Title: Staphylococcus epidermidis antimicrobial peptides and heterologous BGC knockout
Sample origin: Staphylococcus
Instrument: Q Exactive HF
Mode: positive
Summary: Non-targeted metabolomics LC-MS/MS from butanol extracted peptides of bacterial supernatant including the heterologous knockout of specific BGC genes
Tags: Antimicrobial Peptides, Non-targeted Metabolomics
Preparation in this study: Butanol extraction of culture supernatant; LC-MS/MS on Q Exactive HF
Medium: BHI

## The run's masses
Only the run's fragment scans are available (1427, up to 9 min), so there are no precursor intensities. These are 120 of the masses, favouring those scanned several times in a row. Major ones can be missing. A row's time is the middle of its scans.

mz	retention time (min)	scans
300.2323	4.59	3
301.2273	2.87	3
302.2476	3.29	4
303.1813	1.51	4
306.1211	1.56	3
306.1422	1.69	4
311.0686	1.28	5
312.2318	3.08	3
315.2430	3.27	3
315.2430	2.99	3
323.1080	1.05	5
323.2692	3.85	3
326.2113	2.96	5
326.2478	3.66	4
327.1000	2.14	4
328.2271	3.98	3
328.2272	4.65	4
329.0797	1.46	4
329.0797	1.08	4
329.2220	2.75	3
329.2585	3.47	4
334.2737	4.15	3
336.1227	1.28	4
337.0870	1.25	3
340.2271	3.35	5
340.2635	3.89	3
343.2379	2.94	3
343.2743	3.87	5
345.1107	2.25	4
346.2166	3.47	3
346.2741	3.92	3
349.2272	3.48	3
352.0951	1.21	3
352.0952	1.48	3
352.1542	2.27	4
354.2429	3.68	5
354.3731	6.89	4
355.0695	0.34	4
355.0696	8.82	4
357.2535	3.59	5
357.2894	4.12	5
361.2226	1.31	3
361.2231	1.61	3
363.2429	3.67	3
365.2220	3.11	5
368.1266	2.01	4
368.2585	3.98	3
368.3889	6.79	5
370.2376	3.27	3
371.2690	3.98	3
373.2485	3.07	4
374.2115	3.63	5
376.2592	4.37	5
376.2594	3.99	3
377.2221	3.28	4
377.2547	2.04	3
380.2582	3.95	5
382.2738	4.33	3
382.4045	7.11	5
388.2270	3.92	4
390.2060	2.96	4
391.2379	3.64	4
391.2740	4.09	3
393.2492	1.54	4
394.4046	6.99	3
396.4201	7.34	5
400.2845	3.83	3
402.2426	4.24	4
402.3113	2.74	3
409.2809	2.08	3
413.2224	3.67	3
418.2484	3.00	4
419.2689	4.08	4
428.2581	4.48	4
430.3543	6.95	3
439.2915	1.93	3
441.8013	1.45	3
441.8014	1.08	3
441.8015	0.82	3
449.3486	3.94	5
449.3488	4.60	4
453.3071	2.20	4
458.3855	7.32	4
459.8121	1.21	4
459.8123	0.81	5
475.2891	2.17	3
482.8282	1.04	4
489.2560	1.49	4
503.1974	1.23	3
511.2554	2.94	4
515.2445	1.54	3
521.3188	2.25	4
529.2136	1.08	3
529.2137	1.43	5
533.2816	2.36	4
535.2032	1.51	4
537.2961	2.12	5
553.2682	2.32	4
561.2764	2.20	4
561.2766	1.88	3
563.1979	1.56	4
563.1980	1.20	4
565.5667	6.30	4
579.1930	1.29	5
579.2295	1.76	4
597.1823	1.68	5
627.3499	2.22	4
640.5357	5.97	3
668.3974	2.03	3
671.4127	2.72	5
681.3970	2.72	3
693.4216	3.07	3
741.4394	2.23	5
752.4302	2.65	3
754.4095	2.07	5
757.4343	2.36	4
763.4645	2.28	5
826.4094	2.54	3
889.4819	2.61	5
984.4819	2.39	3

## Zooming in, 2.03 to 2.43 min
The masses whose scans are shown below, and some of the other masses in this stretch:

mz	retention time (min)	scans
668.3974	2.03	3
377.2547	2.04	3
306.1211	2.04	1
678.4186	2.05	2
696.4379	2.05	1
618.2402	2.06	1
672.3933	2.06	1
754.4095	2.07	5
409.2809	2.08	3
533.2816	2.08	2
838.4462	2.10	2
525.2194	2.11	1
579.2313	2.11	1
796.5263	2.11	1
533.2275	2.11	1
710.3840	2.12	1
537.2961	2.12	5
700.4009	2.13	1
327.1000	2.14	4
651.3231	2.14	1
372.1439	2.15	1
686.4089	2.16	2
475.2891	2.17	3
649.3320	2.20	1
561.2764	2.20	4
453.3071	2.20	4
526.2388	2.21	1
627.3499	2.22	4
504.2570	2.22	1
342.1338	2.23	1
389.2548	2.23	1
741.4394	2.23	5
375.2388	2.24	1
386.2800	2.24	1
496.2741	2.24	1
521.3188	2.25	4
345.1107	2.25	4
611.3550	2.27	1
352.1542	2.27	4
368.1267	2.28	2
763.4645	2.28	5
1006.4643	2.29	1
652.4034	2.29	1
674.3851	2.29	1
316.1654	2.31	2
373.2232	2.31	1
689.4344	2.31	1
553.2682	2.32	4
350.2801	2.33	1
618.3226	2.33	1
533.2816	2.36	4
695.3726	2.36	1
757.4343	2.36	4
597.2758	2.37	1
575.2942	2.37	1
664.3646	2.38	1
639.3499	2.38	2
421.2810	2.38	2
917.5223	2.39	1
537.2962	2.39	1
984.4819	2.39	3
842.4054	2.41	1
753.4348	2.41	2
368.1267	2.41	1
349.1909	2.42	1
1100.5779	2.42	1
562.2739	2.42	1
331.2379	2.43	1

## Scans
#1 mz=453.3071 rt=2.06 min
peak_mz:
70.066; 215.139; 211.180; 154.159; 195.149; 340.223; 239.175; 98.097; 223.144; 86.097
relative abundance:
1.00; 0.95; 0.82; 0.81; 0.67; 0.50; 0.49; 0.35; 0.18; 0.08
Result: C23H41N4O5+; most likely C23H40N4O5 as [M+H]+. No structure assigned.
Annotated peaks: 340.223 C17H30N3O4+ (C6H11NO lost) | 239.175 C13H23N2O2+ | 223.144 C12H19N2O2+ | 215.139 C10H19N2O3+ | 211.180 C12H23N2O+ | 195.149 C11H19N2O+ | 154.159 C10H20N+ | 98.097 C6H12N+ | 86.097 C5H12N+ | 70.066 C4H8N+

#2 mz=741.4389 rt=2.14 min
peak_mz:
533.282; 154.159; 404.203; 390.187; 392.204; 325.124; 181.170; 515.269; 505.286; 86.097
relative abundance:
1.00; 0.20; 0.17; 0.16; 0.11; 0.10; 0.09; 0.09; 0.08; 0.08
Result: By mass alone: 154.159 C10H20N+, 86.097 C5H12N+. No formula scored well. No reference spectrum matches.

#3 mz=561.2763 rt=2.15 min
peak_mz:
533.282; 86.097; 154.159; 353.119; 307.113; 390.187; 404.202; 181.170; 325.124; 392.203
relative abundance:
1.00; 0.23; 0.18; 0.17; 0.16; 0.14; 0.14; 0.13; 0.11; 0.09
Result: Neutral losses: CO to 533.282. By mass alone: 154.159 C10H20N+, 86.097 C5H12N+. Commonly read as 86.097 (leucine or isoleucine immonium), though other structures fit. Ranked ion formulas (unconfirmed): C36H37N2O4+ 0.17. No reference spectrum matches.

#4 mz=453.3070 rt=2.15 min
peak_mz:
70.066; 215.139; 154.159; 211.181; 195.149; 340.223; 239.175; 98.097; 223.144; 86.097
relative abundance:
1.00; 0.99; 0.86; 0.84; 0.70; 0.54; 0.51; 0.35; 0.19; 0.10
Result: C23H41N4O5+; most likely C23H40N4O5 as [M+H]+. No structure assigned.
Annotated peaks: 340.223 C17H30N3O4+ (C6H11NO lost) | 239.175 C13H23N2O2+ | 223.144 C12H19N2O2+ | 215.139 C10H19N2O3+ | 211.181 C12H23N2O+ | 195.149 C11H19N2O+ | 154.159 C10H20N+ | 98.097 C6H12N+ | 86.097 C5H12N+ | 70.066 C4H8N+

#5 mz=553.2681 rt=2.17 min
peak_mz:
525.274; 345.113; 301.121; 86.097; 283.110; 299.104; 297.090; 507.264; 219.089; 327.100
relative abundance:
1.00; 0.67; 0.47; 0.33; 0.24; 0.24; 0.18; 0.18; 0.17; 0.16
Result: Neutral losses: CO to 525.274, CH2O2 to 507.264. By mass alone: 86.097 C5H12N+. Commonly read as 86.097 (leucine or isoleucine immonium), though other structures fit. No formula scored well. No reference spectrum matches.

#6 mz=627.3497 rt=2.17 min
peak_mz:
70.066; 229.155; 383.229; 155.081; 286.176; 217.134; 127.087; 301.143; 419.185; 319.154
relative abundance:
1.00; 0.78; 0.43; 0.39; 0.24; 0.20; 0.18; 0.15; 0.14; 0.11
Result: [M+H]+ of C32H46N6O7; probably Isoleucine, L-prolyl-phenylalanyl-prolylglycyl-prolyl-, CCC(C)C(NC(=O)C1CCCN1C(=O)CNC(=O)C1CCCN1C(=O)C(Cc1ccccc1)NC(=O)C1CCCN1)C(=O)O or a near isomer. Likely class: Polypeptides.
Annotated peaks: 383.229 C18H31N4O5+ | 319.154 C16H21N3O4+• | 301.143 C16H19N3O3+• | 286.176 C13H24N3O4+ | 229.155 C11H21N2O3+ | 217.134 C13H17N2O+ | 155.081 C7H11N2O2+ | 127.087 C6H11N2O+ | 70.066 C4H8N+

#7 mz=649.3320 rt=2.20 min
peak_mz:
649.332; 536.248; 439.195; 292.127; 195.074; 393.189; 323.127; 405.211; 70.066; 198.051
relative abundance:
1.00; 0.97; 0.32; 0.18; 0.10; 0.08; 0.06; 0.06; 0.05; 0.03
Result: Elutes with scan 6, and the two masses fit one molecule, C32H46N6O7, as [M+H]+ there and [M+Na]+ here. Tentatively Isoleucine, L-prolyl-phenylalanyl-prolylglycyl-prolyl-, CCC(C)C(NC(=O)C1CCCN1C(=O)CNC(=O)C1CCCN1C(=O)C(Cc1ccccc1)NC(=O)C1CCCN1)C(=O)O or a related isomer (C32H46N6O7, [M+Na]+). Likely class: Polypeptides.
Annotated peaks: 649.332 precursor | 536.248 C26H35N5NaO6+ (C6H11NO lost) | 439.195 C18H27N6O7+ | 195.074 C7H12N2NaO3+ | 70.066 C4H8N+

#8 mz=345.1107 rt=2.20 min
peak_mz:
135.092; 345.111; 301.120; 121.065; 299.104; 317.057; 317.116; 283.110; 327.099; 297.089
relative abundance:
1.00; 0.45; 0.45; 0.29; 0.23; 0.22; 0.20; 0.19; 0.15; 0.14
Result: Neutral losses: CO to 317.116. By mass alone: 135.092 C8H11N2+, 121.065 C8H9O+. No formula scored well. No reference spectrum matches.

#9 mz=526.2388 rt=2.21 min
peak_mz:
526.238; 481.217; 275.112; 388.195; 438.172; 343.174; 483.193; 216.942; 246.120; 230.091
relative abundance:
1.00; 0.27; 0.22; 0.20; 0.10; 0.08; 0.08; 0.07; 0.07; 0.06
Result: No formula scored well. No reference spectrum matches.

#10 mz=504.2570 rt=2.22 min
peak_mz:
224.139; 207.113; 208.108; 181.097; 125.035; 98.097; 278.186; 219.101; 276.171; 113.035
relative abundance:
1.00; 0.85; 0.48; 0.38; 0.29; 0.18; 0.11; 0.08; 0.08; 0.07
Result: By mass alone: 125.035 C5H5N2O2+, 113.035 C4H5N2O2+, 98.097 C6H12N+. No formula scored well. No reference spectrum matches.

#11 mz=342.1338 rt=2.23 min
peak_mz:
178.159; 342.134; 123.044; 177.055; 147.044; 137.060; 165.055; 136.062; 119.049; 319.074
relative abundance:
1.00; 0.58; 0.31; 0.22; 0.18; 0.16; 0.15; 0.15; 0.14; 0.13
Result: Ranked ion formulas (unconfirmed): C19H20NO5+ 0.81. Under C19H20NO5+: assigned ions: 177.055 C10H9O3+, 165.055 C9H9O3+, 147.044 C9H7O2+, 137.060 C8H9O2+, 123.044 C7H7O2+, 119.049 C8H7O+. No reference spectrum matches.

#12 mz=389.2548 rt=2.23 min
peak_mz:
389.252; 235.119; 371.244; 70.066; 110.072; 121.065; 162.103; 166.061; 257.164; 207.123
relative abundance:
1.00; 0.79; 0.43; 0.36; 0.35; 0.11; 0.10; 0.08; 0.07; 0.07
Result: Neutral losses: H2O to 371.244. Ranked ion formulas (unconfirmed): C21H33N4O3+ 0.89. If right, neutral C21H32N4O3, [M+H]+. Under C21H33N4O3+: assigned ions: 371.244 C21H31N4O2+, 235.119 C11H15N4O2+, 166.061 C7H8N3O2+, 162.103 C9H12N3+, 121.065 C8H9O+, 110.072 C5H8N3+, 70.066 C4H8N+. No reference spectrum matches.

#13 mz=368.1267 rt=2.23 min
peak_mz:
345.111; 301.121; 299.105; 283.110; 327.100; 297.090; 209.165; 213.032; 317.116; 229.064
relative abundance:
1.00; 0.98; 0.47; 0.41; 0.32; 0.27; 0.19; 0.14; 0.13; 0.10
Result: Probably not a sample metabolite as such: iron adduct ion, FeC15H26N3O4+.

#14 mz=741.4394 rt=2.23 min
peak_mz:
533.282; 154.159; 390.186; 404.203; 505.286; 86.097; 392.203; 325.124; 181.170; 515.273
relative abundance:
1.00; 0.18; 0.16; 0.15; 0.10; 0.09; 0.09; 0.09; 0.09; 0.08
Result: By mass alone: 154.159 C10H20N+, 86.097 C5H12N+. No formula scored well. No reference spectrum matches.

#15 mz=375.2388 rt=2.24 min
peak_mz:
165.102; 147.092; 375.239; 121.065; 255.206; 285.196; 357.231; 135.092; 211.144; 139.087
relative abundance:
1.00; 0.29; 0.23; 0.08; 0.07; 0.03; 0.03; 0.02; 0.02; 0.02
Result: Ranked ion formulas (unconfirmed): C20H31N4O3+ 0.87. If right, neutral C20H30N4O3, [M+H]+. Under C20H31N4O3+: assigned ions: 255.206 C14H27N2O2+, 165.102 C9H13N2O+, 147.092 C9H11N2+, 121.065 C8H9O+. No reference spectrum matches.

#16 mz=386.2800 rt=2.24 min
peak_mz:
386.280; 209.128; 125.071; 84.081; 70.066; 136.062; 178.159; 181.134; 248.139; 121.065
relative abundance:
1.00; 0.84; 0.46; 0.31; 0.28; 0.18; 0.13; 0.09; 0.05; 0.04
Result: Ranked ion formulas (unconfirmed): C23H36N3O2+ 0.52. If right, neutral C23H35N3O2, [M+H]+. Under C23H36N3O2+: fragment formulas: 248.139 C13H18N3O2+, 209.128 C11H17N2O2+, 181.134 C10H17N2O+, 178.159 C12H20N+, 125.071 C6H9N2O+, 121.065 C8H9O+, 84.081 C5H10N+, 70.066 C4H8N+. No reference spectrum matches.

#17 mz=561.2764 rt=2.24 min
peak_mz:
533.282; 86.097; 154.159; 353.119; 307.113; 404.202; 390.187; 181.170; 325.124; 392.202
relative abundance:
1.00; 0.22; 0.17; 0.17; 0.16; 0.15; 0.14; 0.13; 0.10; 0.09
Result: By mass alone: 154.159 C10H20N+, 86.097 C5H12N+. Commonly read as 86.097 (leucine or isoleucine immonium), though other structures fit. Ranked ion formulas (unconfirmed): C36H37N2O4+ 0.18. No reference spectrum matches.

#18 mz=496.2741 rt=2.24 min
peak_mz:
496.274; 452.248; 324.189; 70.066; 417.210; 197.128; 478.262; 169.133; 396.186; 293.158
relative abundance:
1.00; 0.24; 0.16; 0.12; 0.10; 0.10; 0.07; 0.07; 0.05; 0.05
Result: Ion formula probably C21H39N5NaO7+.
Annotated peaks: 496.274 precursor | 396.186 C15H27N5NaO6+ (C6H12O lost) | 324.189 C11H26N5O6+ (C10H13NaO lost) | 197.128 C10H17N2O2+ | 169.133 C9H17N2O+ | 70.066 C4H8N+

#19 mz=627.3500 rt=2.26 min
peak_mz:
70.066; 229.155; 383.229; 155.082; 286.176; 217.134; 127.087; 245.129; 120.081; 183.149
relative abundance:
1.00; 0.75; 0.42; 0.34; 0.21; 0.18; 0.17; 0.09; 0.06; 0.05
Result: [M+H]+ of C32H46N6O7; probably Isoleucine, L-prolyl-phenylalanyl-prolylglycyl-prolyl-, CCC(C)C(NC(=O)C1CCCN1C(=O)CNC(=O)C1CCCN1C(=O)C(Cc1ccccc1)NC(=O)C1CCCN1)C(=O)O or a near isomer. Likely class: Polypeptides.
Annotated peaks: 286.176 C13H24N3O4+ | 245.129 C14H17N2O2+ | 229.155 C11H21N2O3+ | 217.134 C13H17N2O+ | 183.149 C10H19N2O+ | 155.082 C7H11N2O2+ | 127.087 C6H11N2O+ | 120.081 C8H10N+ | 70.066 C4H8N+

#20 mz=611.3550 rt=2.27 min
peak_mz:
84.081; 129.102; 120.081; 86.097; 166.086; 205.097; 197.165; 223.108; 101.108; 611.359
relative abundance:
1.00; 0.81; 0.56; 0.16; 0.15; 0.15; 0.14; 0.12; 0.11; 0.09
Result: C32H47N6O6+; most likely C32H46N6O6 as [M+H]+. No structure assigned. Likely class: Polypeptides.
Annotated peaks: 611.359 precursor | 223.108 C11H15N2O3+ | 205.097 C11H13N2O2+ | 197.165 C11H21N2O+ | 166.086 C9H12NO2+ | 129.102 C6H13N2O+ | 120.081 C8H10N+ | 101.108 C5H13N2+ | 86.097 C5H12N+ | 84.081 C5H10N+

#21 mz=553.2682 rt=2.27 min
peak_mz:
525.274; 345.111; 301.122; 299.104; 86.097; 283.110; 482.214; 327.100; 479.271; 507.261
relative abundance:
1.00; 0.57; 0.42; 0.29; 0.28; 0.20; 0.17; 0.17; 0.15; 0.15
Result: Neutral losses: CO to 525.274. By mass alone: 86.097 C5H12N+. Commonly read as 86.097 (leucine or isoleucine immonium), though other structures fit. No formula scored well. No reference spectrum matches.

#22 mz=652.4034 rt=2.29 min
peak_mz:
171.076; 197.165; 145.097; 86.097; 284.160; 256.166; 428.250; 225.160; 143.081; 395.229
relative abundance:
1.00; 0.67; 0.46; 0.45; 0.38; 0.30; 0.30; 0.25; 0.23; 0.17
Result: By mass alone: 171.076 C7H11N2O3+, 145.097 C6H13N2O2+, 86.097 C5H12N+. Commonly read as 86.097 (leucine or isoleucine immonium), though other structures fit. No formula scored well. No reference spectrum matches.

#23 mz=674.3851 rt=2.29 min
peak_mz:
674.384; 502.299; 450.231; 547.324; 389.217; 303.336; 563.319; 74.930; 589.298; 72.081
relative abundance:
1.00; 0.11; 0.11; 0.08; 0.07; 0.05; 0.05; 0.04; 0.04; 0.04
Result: By mass alone: 72.081 C4H10N+. No formula scored well. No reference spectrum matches.

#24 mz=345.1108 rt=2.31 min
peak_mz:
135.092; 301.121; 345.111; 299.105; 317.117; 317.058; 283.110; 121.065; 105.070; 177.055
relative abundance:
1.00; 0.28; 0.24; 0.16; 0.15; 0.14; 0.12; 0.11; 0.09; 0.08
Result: Neutral losses: CO to 317.117, CO2 to 301.121, CH2O2 to 299.105. By mass alone: 135.092 C8H11N2+, 121.065 C8H9O+, 105.070 C8H9+. No formula scored well. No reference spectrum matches.

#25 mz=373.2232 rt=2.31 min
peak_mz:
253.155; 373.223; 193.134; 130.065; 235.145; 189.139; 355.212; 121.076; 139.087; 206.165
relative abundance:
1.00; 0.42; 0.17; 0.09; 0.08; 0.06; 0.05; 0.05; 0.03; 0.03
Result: Ion formula probably C20H29N4O3+.
Annotated peaks: 373.223 precursor | 253.155 C13H21N2O3+ (C7H8N2 lost) | 235.145 C13H19N2O2+ (C7H10N2O lost) | 193.134 C11H17N2O+ (C9H12N2O2 lost) | 189.139 C12H17N2+ (C8H12N2O3 lost) | 130.065 C9H8N+ | 121.076 C7H9N2+

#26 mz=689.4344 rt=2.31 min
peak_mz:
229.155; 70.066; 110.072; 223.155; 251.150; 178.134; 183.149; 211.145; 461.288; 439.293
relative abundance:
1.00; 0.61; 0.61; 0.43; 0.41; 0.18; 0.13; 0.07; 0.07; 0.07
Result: Tentatively CC(C)CC(NC(=O)C1CCCN1C(=O)C(CC(C)C)NC(=O)C1CCCN1C(=O)C(CC(C)C)NC(=O)C(N)Cc1cnc[nH]1)C(=O)O or a related isomer (C34H56N8O7, [M+H]+).
Chance of each structure for C34H56N8O7 [M+H]+: CC(C)CC(NC(=O)C1CCCN1C(=O)C(CC(C)C)NC(=O)C1CCCN1C(=O)C(CC(C)C)NC(=O)C(N)Cc1cnc[nH]1)C(=O)O 31% | CC(C)CC(N)C(=O)NC(Cc1cnc[nH]1)C(=O)NC(CC(C)C)C(=O)N1CCCC1C(=O)NC(CC(C)C)C(=O)N1CCCC1C(=O)O 4% | none of these 65%
Annotated peaks: 461.288 C23H37N6O4+ | 439.293 C22H39N4O5+ | 229.155 C11H21N2O3+ | 211.145 C11H19N2O2+ | 183.149 C10H19N2O+ | 178.134 C10H16N3+ | 110.072 C5H8N3+ | 70.066 C4H8N+

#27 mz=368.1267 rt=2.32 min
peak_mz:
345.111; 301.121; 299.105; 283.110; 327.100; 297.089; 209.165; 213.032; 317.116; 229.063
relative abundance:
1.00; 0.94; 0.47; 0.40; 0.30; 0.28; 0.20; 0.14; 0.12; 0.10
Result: Probably not a sample metabolite as such: iron adduct ion, FeC15H26N3O4+.

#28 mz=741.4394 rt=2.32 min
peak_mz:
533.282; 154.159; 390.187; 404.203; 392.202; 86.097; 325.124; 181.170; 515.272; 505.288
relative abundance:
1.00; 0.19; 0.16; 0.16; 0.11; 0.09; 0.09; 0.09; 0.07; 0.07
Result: By mass alone: 154.159 C10H20N+, 86.097 C5H12N+. No formula scored well. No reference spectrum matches.

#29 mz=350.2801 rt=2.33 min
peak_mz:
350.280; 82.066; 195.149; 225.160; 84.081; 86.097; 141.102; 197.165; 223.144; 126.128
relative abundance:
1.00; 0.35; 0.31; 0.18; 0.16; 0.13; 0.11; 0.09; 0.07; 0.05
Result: Level 4: C20H35N3O2 | [M+H]+.
Annotated peaks: 350.280 precursor | 225.160 C12H21N2O2+ (C8H15N lost) | 223.144 C12H19N2O2+ (C8H17N lost) | 197.165 C11H21N2O+ (C9H15NO lost) | 195.149 C11H19N2O+ (C9H17NO lost) | 141.102 C7H13N2O+ | 126.128 C8H16N+ | 86.097 C5H12N+ | 84.081 C5H10N+ | 82.066 C5H8N+

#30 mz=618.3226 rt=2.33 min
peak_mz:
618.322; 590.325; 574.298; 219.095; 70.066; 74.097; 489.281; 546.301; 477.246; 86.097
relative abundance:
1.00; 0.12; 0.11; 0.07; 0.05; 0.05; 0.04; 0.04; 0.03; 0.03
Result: Ion formula probably C27H45N7NaO8+. Another ion of the same compound would help confirm this.
Annotated peaks: 618.322 precursor | 574.298 C25H41N7NaO7+ (C2H4O lost) | 546.301 C24H41N7NaO6+ (C3H4O2 lost) | 489.281 C22H38N6NaO5+ (C5H7NO3 lost) | 86.097 C5H12N+ | 74.097 C4H12N+ | 70.066 C4H8N+

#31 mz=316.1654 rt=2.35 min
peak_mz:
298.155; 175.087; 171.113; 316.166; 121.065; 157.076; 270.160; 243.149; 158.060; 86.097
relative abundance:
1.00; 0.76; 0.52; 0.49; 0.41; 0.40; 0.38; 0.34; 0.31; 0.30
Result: [M+H]+ of C17H21N3O3; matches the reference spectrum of CC(C)CC1NC(=O)C2CC3(O)c4ccccc4NC3N2C1=O. Regioisomers cannot be ruled out by MS2. (Organoheterocyclic compounds / Indoles and derivatives).
Annotated peaks: 316.166 precursor | 298.155 C17H20N3O2+ (H2O lost) | 270.160 C16H20N3O+ (CH2O2 lost) | 243.149 C15H19N2O+ (C2H3NO2 lost) | 175.087 C10H11N2O+ (C7H11NO2 lost) | 171.113 C8H15N2O2+ (C9H7NO lost) | 158.060 C10H8NO+ (C7H14N2O2 lost) | 157.076 C10H9N2+ (C7H13NO3 lost) | 86.097 C5H12N+

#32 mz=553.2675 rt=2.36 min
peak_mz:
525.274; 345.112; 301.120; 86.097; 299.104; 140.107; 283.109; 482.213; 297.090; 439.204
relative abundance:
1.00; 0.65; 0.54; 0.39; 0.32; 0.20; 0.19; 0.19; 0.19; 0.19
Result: Neutral losses: CO to 525.274. By mass alone: 86.097 C5H12N+. Commonly read as 86.097 (leucine or isoleucine immonium), though other structures fit. No formula scored well. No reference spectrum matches.

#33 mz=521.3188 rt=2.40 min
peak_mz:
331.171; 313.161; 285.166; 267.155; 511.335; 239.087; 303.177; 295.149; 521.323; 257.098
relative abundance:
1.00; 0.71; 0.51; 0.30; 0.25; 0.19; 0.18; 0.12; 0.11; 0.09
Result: No formula scored well. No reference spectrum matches.

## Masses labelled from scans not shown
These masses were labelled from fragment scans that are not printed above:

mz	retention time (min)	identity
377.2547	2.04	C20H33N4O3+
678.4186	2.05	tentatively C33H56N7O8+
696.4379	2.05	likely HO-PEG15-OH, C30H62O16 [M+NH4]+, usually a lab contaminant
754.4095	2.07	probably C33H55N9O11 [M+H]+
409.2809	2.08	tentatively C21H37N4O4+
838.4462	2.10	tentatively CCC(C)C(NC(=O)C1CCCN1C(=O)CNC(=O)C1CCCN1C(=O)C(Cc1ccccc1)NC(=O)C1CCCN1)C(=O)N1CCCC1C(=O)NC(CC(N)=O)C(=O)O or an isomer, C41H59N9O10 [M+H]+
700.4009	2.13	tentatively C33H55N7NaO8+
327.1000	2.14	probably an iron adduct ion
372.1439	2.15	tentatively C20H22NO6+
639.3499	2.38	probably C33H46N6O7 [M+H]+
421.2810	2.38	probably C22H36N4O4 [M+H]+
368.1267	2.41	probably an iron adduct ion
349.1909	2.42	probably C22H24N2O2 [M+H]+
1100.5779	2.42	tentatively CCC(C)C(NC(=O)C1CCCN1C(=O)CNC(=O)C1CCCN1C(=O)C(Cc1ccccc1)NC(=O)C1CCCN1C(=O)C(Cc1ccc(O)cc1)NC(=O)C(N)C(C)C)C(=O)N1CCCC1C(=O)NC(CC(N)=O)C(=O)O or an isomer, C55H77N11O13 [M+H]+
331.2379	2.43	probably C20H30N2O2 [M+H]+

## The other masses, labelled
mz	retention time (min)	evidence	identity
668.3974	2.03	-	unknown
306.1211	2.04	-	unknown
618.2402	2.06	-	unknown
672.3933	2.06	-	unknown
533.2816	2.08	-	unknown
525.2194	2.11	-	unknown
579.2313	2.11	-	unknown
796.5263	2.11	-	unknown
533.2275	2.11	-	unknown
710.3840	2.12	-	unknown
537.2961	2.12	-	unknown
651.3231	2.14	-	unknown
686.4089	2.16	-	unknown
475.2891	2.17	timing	probably [M+Na]+ of the molecule that gives 453.3071 (C23H40N4O5)
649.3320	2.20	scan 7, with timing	probably [M+Na]+ of the molecule that gives 627.3499 (C32H46N6O7)
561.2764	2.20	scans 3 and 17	unknown
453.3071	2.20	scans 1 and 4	probably C23H40N4O5 [M+H]+
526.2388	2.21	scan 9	unknown
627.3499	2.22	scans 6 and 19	likely Isoleucine, L-prolyl-phenylalanyl-prolylglycyl-prolyl- or an isomer, C32H46N6O7 [M+H]+
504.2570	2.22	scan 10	unknown
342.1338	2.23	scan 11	unknown
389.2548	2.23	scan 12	unknown
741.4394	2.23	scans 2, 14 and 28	unknown
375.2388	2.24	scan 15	unknown
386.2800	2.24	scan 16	unknown
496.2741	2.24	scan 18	tentatively C21H39N5NaO7+
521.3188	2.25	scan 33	unknown
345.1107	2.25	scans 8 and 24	unknown
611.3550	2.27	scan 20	probably C32H46N6O6 [M+H]+
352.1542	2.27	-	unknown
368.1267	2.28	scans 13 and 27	probably an iron adduct ion
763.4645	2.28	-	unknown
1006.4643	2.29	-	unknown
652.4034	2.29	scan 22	unknown
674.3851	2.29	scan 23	unknown
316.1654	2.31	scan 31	putatively CC(C)CC1NC(=O)C2CC3(O)c4ccccc4NC3N2C1=O or an isomer, C17H21N3O3 [M+H]+
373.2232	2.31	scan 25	tentatively C20H29N4O3+
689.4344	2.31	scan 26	tentatively CC(C)CC(NC(=O)C1CCCN1C(=O)C(CC(C)C)NC(=O)C1CCCN1C(=O)C(CC(C)C)NC(=O)C(N)Cc1cnc[nH]1)C(=O)O or an isomer, C34H56N8O7 [M+H]+
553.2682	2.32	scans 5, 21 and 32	unknown
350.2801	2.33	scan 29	probably C20H35N3O2 [M+H]+
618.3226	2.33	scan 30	tentatively C27H45N7NaO8+
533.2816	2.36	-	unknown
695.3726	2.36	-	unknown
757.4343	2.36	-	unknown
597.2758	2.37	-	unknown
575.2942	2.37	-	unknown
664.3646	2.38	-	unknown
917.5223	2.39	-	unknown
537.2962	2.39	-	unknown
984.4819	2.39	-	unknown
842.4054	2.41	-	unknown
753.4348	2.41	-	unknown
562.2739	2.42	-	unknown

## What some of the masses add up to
- At 2.20 min, 2 masses probably come from one molecule, C23H40N4O5: 453.3071 [M+H]+ and 475.2891 [M+Na]+.
- At 2.22 min, 2 masses probably come from one molecule, likely Isoleucine, L-prolyl-phenylalanyl-prolylglycyl-prolyl- or an isomer (C32H46N6O7): 627.3499 [M+H]+ and 649.3320 [M+Na]+.